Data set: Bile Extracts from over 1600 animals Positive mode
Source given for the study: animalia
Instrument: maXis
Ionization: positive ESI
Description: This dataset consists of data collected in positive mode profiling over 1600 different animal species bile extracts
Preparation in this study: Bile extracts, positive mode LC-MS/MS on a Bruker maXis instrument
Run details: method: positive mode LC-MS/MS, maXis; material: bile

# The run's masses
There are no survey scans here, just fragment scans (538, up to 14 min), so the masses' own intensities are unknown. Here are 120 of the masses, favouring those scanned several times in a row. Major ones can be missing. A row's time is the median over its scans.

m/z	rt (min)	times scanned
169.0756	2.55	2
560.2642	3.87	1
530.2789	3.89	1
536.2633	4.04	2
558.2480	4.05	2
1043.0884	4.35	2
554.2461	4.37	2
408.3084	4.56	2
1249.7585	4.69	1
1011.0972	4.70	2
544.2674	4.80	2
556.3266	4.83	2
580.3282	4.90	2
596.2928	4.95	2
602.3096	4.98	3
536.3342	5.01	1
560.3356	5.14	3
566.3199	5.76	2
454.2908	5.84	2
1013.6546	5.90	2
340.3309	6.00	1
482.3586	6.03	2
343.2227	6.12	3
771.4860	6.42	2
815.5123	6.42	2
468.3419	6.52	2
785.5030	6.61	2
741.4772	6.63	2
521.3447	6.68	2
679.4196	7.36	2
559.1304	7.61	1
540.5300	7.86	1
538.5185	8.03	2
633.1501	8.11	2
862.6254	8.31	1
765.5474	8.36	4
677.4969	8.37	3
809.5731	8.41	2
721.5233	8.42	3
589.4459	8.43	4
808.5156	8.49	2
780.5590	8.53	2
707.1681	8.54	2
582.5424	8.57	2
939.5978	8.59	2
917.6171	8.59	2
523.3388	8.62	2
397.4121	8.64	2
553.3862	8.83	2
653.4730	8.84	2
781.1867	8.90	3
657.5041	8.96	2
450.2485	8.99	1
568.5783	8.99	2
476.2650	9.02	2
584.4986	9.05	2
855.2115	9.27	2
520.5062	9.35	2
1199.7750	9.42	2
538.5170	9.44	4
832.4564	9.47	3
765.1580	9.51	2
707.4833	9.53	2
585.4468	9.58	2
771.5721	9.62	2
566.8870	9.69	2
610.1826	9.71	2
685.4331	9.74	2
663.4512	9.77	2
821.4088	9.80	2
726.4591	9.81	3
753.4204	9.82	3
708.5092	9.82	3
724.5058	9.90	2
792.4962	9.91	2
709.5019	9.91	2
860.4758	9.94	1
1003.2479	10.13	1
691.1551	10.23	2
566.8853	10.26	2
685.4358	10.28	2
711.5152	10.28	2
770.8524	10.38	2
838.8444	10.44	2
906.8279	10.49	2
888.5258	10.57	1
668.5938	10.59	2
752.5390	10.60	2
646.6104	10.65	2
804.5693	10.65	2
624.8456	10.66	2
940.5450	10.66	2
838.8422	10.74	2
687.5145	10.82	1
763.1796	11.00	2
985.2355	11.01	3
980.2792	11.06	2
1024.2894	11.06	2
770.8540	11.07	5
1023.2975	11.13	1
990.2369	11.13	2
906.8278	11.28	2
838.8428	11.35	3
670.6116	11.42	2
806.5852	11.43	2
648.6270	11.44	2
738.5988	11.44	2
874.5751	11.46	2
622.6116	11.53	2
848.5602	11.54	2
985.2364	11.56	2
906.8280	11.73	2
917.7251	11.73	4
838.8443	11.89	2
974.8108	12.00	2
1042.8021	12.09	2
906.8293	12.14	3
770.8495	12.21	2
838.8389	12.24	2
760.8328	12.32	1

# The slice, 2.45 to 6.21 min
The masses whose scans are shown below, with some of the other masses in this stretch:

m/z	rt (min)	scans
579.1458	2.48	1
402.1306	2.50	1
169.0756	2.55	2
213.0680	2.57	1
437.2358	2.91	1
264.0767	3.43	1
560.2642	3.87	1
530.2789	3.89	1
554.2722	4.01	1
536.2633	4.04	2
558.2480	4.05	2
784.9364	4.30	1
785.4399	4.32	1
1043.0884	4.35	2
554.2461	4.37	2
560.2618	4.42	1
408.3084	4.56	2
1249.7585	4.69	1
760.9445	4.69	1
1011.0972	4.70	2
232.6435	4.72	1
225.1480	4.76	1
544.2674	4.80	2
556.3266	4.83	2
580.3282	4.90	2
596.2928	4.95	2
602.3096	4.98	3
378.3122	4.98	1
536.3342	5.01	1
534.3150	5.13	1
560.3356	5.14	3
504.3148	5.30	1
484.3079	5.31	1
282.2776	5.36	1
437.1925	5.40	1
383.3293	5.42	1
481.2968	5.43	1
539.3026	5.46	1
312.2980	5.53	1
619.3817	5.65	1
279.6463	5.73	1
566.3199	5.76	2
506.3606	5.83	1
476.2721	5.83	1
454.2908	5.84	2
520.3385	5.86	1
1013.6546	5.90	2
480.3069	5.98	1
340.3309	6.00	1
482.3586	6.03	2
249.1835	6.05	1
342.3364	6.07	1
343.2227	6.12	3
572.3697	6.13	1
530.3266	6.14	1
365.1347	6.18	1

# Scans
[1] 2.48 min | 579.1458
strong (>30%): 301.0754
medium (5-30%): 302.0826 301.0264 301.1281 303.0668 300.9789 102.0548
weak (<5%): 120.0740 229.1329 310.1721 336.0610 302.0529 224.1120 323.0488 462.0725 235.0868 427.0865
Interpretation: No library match. Tentative formulas, best first: C25H27N2O14+ 0.12. Low-mass fragments fit 102.0548 C4H8NO2+.

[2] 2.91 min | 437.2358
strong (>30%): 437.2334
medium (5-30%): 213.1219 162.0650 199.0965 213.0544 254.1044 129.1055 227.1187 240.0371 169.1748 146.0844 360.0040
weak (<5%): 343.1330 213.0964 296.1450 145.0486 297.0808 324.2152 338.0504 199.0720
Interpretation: [M+Na]+ of C18H38O10, probably Nonaethylene glycol, OCCOCCOCCOCCOCCOCCOCCOCCOCCO. Another ion of the same compound would help confirm this.
Assigned peaks: 145.0486 = C6H9O4+ | 199.0965 = C10H15O4+ | 213.0964 = C7H17O7+ | 297.0808 = C8H18NaO10+ | 437.2334 = C18H38NaO10+ (precursor)

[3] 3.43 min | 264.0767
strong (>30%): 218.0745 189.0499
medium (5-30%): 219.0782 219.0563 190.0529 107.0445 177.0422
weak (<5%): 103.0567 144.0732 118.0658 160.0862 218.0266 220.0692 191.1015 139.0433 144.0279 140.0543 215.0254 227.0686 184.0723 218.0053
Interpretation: Tentatively clopirac, Cc1cc(CC(=O)O)c(C)n1-c1ccc(Cl)cc1 (C14H14ClNO2, [M+H]+).
Structure candidates for C14H14ClNO2 [M+H]+, most likely first: clopirac, Cc1cc(CC(=O)O)c(C)n1-c1ccc(Cl)cc1 0.52 | not listed 0.48
Assigned peaks: 118.0658 = C8H8N+ | 218.0745 = C13H13ClN+ (CH2O2 lost) | 219.0563 = C13H12ClO+ (CH3NO lost)

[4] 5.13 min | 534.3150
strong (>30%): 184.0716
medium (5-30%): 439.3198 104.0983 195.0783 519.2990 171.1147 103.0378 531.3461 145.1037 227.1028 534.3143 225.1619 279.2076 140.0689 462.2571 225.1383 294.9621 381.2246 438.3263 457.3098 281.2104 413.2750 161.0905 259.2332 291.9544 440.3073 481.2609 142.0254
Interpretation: Ion formula C26H49NO8P+; adduct and structure open. This scan alone may not settle the call.
Assigned peaks: 103.0378 = C4H7O3+ | 140.0689 = C7H10NO2+ | 142.0254 = C2H9NO4P+ | 171.1147 = C13H15+ | 184.0716 = C5H15NO4P+ | 227.1028 = C8H20O5P+ | 281.2104 = C17H29O3+ | 462.2571 = C22H41NO7P+ (C4H8O lost) | 534.3143 = C26H49NO8P+ (precursor)

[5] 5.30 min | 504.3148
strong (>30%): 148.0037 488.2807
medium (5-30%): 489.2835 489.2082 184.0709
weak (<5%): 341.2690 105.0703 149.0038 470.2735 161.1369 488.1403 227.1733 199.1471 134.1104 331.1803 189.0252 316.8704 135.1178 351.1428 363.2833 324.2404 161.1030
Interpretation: Ion formula probably C29H46NO4S+. Another ion of the same compound would help confirm this.
Assigned peaks: 105.0703 = C8H9+ | 341.2690 = C20H37O4+ | 488.2807 = C28H42NO4S+ (CH4 lost)

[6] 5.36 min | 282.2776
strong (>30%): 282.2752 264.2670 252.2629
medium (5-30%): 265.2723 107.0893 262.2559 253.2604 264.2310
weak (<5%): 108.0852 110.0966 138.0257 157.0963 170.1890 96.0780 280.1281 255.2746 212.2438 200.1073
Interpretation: Ion formula C18H36NO+; adduct and structure open. This scan alone may not settle the call.

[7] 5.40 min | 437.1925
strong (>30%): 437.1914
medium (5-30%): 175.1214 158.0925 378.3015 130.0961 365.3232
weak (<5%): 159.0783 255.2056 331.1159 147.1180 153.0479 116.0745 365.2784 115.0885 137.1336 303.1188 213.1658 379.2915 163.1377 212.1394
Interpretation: Ion formula probably C24H30NaO6+. This scan alone may not settle the call.

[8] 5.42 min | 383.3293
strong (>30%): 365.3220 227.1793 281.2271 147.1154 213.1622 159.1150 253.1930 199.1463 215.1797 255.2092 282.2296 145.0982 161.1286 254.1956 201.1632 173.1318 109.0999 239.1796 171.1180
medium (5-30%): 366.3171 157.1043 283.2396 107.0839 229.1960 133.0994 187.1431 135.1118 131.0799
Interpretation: Ion C27H43O+, likely [M+H-2H2O]+ of C27H46O3; structure open. Likely class: Steroids and steroid derivatives.
Structure candidates for C27H46O3 [M+H-2H2O]+, most likely first: CC(C)=CCCC(C)C1CCC2C3C(O)CC4CC(O)CCC4(C)C3CC(O)C12C 0.11 | not listed 0.89
Assigned peaks: 107.0839 = C8H11+ | 109.0999 = C8H13+ | 133.0994 = C10H13+ | 147.1154 = C11H15+ | 159.1150 = C12H15+ | 171.1180 = C13H15+ | 173.1318 = C13H17+ | 199.1463 = C15H19+ | 201.1632 = C15H21+ | 213.1622 = C16H21+ | 215.1797 = C16H23+ | 227.1793 = C17H23+ | 229.1960 = C17H25+ | 239.1796 = C18H23+ | 253.1930 = C19H25+ | 255.2092 = C19H27+ | 281.2271 = C21H29+ | 283.2396 = C21H31+ | 365.3220 = C27H41+ (H2O lost)

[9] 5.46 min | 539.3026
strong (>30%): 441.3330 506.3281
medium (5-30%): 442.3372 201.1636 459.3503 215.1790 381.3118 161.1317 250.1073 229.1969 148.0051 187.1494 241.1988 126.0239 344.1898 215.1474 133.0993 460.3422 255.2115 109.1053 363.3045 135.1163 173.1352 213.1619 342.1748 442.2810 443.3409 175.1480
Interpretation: Ion C27H48NaO7S+, likely [M+Na]+ of C27H48O7S; structure open.
Assigned peaks: 135.1163 = C10H15+ | 161.1317 = C12H17+ | 173.1352 = C10H21S+ | 175.1480 = C13H19+ | 201.1636 = C15H21+ | 215.1474 = C12H23OS+ | 215.1790 = C16H23+ | 229.1969 = C14H29S+ | 241.1988 = C15H29S+ | 441.3330 = C27H46NaO3+ (H2O4S lost)

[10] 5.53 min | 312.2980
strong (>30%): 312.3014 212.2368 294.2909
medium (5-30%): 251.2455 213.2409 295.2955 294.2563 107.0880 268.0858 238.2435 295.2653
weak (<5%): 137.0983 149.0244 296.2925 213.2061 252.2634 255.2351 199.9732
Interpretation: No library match. Tentative formulas, best first: C18H38N3O+ 0.74. Top candidate: [M+H]+ of C18H37N3O. Assuming C18H38N3O+: assigned ions: 294.2909 C18H36N3+, 251.2455 C16H31N2+, 212.2368 C14H30N+.

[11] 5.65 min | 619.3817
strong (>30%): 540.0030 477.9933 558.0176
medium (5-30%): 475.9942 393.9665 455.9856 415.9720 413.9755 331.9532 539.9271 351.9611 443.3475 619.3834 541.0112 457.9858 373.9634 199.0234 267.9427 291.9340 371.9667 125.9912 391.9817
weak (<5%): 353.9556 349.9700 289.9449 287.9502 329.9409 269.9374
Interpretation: Ion formula probably C35H55O9+. This scan alone may not settle the call. Much of the strong signal is not assigned to this ion.

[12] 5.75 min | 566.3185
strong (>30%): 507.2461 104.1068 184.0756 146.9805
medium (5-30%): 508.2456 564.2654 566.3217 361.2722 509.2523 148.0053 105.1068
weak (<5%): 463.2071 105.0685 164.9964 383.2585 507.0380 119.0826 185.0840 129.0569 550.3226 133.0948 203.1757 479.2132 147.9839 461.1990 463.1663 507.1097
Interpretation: Likely the lipid LPC 20:4 (C28H50NO7P, [M+Na]+).
Assigned peaks: 104.1068 = C5H14NO+ | 146.9805 = C2H5NaO4P+ | 184.0756 = C12H10NO+ | 507.2461 = C25H41NaO7P+ (C3H9N lost) | 508.2456 = C24H40NNaO7P+ (C4H10 lost) | 566.3217 = C28H50NNaO7P+ (precursor)

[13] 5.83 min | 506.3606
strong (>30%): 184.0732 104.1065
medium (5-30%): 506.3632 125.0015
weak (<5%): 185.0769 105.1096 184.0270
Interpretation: Likely the lipid LPC O-18:2 (C26H52NO6P, [M+H]+).
Assigned peaks: 104.1065 = C5H14NO+ | 506.3632 = C26H53NO6P+ (precursor)

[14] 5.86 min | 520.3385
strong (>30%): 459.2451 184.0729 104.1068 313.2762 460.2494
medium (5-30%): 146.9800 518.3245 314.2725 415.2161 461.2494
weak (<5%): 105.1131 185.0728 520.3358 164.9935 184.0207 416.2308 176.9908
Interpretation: Ion formula C26H51NO7P+; adduct and structure open.

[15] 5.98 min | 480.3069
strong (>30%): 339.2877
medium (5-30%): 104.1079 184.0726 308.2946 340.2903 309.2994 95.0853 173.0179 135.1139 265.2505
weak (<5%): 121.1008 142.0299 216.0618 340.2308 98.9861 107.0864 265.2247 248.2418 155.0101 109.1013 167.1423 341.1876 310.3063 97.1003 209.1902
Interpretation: Ion formula C23H47NO7P+; adduct and structure open. This scan alone may not settle the call.
Assigned peaks: 95.0853 = C7H11+ | 104.1079 = C5H14NO+ | 121.1008 = C9H13+ | 184.0726 = C5H15NO4P+ | 216.0618 = C5H15NO6P+ | 265.2505 = C18H33O+ | 308.2946 = C20H38NO+ | 339.2877 = C21H39O3+

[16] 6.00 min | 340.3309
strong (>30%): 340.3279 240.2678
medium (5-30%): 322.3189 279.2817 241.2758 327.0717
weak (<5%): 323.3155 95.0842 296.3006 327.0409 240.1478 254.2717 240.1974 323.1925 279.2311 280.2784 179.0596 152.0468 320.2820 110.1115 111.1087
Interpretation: Ion formula probably C20H42N3O+. This scan alone may not settle the call.
Assigned peaks: 95.0842 = C7H11+ | 240.2678 = C16H34N+ | 322.3189 = C20H40N3+ (H2O lost) | 340.3279 = C20H42N3O+ (precursor)

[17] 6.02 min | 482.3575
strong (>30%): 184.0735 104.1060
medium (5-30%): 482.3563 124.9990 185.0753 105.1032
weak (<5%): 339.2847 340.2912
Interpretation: Likely the lipid LPC O-16:0 (C24H52NO6P, [M+H]+).
Assigned peaks: 104.1060 = C5H14NO+ | 124.9990 = C2H6O4P+ | 339.2847 = C21H39O3+ | 482.3563 = C24H53NO6P+ (precursor)

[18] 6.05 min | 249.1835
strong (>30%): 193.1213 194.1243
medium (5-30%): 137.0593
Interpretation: [M+H]+ of C16H24O2, probably 3',5'-Bis(tert-butyl)-4'-hydroxyacetophenone, CC(=O)c1cc(C(C)(C)C)c(O)c(C(C)(C)C)c1.
Structure candidates for C16H24O2 [M+H]+, most likely first: 3',5'-Bis(tert-butyl)-4'-hydroxyacetophenone, CC(=O)c1cc(C(C)(C)C)c(O)c(C(C)(C)C)c1 0.86 | 1-(3,5-dibutyl-4-hydroxyphenyl)ethanone, CCCCc1cc(C(C)=O)cc(CCCC)c1O 0.04 | not listed 0.10
Assigned peaks: 137.0593 = C8H9O2+ | 193.1213 = C12H17O2+ (piece *c1cc(C(C)=O)cc(C(C)(C)C)c1O)

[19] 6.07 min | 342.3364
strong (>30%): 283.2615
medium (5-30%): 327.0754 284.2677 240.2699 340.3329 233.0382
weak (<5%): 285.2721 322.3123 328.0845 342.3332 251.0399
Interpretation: Tentatively hexadecanoylcholine, CCCCCCCCCCCCCCCC(=O)OCC[N+](C)(C)C or a related isomer (C21H44NO2, [M]+).
Assigned peaks: 240.2699 = C16H34N+ | 283.2615 = C18H35O2+ (C3H9N lost) | 342.3332 = C21H44NO2+ (precursor)

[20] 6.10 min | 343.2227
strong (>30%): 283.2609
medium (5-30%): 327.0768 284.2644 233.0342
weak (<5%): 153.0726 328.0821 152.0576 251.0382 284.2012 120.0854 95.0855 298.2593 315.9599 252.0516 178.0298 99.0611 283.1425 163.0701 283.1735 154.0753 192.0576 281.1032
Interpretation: Ion formula C20H32NaO3+; adduct and structure open. Another ion of the same compound would help confirm this. Much of the strong signal is not assigned to this ion.

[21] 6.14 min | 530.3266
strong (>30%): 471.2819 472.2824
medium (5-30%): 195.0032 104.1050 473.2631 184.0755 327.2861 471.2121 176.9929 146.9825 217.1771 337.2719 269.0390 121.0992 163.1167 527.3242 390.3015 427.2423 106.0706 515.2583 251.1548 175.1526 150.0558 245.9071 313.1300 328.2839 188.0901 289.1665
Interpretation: A weak lead: LPE 22:4, C27H48NO7P, [M+H]+. This scan alone may not settle the call.
Assigned peaks: 104.1050 = C5H14NO+ | 121.0992 = C9H13+ | 146.9825 = C4H4O4P+ | 150.0558 = C8H8NO2+ | 176.9929 = C5H6O5P+ | 184.0755 = C12H10NO+ | 188.0901 = C8H14NO4+ | 195.0032 = C5H8O6P+ | 217.1771 = C12H25O3+ | 327.2861 = C20H39O3+ | 328.2839 = C19H38NO3+ | 337.2719 = C21H37O3+ | 390.3015 = C24H40NO3+ | 427.2423 = C26H36O3P+ | 471.2819 = C25H44O6P+ (C2H5NO lost) | 473.2631 = C24H42O7P+ (C3H7N lost)

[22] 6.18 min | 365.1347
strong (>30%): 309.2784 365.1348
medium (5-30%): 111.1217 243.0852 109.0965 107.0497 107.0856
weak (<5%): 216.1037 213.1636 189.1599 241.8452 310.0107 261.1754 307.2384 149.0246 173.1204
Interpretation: Ion formula probably C20H22NaO5+. This scan alone may not settle the call. Much of the strong signal is not assigned to this ion.

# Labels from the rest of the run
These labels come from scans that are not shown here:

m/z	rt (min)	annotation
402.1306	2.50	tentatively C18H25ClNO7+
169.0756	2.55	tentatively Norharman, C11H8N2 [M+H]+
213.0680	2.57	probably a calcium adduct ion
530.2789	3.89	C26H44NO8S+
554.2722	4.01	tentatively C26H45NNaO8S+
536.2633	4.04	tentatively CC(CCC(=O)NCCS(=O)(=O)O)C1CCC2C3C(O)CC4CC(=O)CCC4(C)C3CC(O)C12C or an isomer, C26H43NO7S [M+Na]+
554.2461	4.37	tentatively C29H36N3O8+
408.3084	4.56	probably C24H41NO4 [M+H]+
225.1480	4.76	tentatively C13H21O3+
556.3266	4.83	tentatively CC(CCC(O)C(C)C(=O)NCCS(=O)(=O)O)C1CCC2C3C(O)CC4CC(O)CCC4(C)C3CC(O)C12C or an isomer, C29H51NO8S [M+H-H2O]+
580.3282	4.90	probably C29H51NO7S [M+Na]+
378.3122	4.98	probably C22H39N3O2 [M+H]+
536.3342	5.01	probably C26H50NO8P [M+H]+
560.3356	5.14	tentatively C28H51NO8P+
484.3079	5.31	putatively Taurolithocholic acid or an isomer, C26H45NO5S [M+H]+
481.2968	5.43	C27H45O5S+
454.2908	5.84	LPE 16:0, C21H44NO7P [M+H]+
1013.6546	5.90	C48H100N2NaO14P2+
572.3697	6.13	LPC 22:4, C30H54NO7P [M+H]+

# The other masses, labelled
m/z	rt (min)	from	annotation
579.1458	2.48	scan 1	unlabelled
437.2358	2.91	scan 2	likely Nonaethylene glycol, C18H38O10 [M+Na]+, usually a lab contaminant
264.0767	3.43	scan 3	tentatively clopirac, C14H14ClNO2 [M+H]+
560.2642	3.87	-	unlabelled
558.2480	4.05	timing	probably [M+2Na-H]+ of the molecule that gives 536.2633 (C26H43NO7S)
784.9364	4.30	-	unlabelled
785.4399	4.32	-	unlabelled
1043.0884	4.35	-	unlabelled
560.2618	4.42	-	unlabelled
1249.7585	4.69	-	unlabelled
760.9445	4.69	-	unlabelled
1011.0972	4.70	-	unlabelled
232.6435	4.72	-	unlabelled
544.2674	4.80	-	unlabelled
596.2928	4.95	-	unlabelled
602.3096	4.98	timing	probably [M+2Na-H]+ of the molecule that gives 580.3282 (C29H51NO7S)
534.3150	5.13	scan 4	probably C26H49NO8P+
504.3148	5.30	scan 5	tentatively C29H46NO4S+
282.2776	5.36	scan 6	probably C18H36NO+
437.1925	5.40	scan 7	tentatively C24H30NaO6+
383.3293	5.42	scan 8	probably C27H46O3 [M+H-2H2O]+
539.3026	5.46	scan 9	probably C27H48O7S [M+Na]+
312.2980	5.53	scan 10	unlabelled
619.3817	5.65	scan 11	tentatively C35H55O9+ (the spectrum may be mixed)
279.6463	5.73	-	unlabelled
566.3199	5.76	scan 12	likely LPC 20:4, C28H50NO7P [M+Na]+
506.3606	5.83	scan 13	likely LPC O-18:2, C26H52NO6P [M+H]+
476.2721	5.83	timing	probably [M+Na]+ of the molecule that gives 454.2908 (LPE 16:0)
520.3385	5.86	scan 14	probably C26H51NO7P+
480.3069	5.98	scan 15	probably C23H47NO7P+
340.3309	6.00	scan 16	tentatively C20H42N3O+
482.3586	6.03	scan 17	likely LPC O-16:0, C24H52NO6P [M+H]+
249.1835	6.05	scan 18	likely 3',5'-Bis(tert-butyl)-4'-hydroxyacetophenone, C16H24O2 [M+H]+, usually a lab contaminant
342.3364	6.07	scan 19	tentatively hexadecanoylcholine or an isomer, C21H44NO2 [M]+
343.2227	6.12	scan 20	probably C20H32NaO3+ (the spectrum may be mixed)
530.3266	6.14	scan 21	tentatively LPE 22:4, C27H48NO7P [M+H]+
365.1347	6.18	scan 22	tentatively C20H22NaO5+ (the spectrum may be mixed)

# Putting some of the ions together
- At 4.04 min, 2 masses probably come from one molecule, tentatively CC(CCC(=O)NCCS(=O)(=O)O)C1CCC2C3C(O)CC4CC(=O)CCC4(C)C3CC(O)C12C or an isomer (C26H43NO7S): 536.2633 [M+Na]+ and 558.2480 [M+2Na-H]+.
- At 4.90 min, 2 masses probably come from one molecule, C29H51NO7S: 580.3282 [M+Na]+ and 602.3096 [M+2Na-H]+.
- At 5.84 min, 2 masses probably come from one molecule, LPE 16:0 (C21H44NO7P): 454.2908 [M+H]+ and 476.2721 [M+Na]+.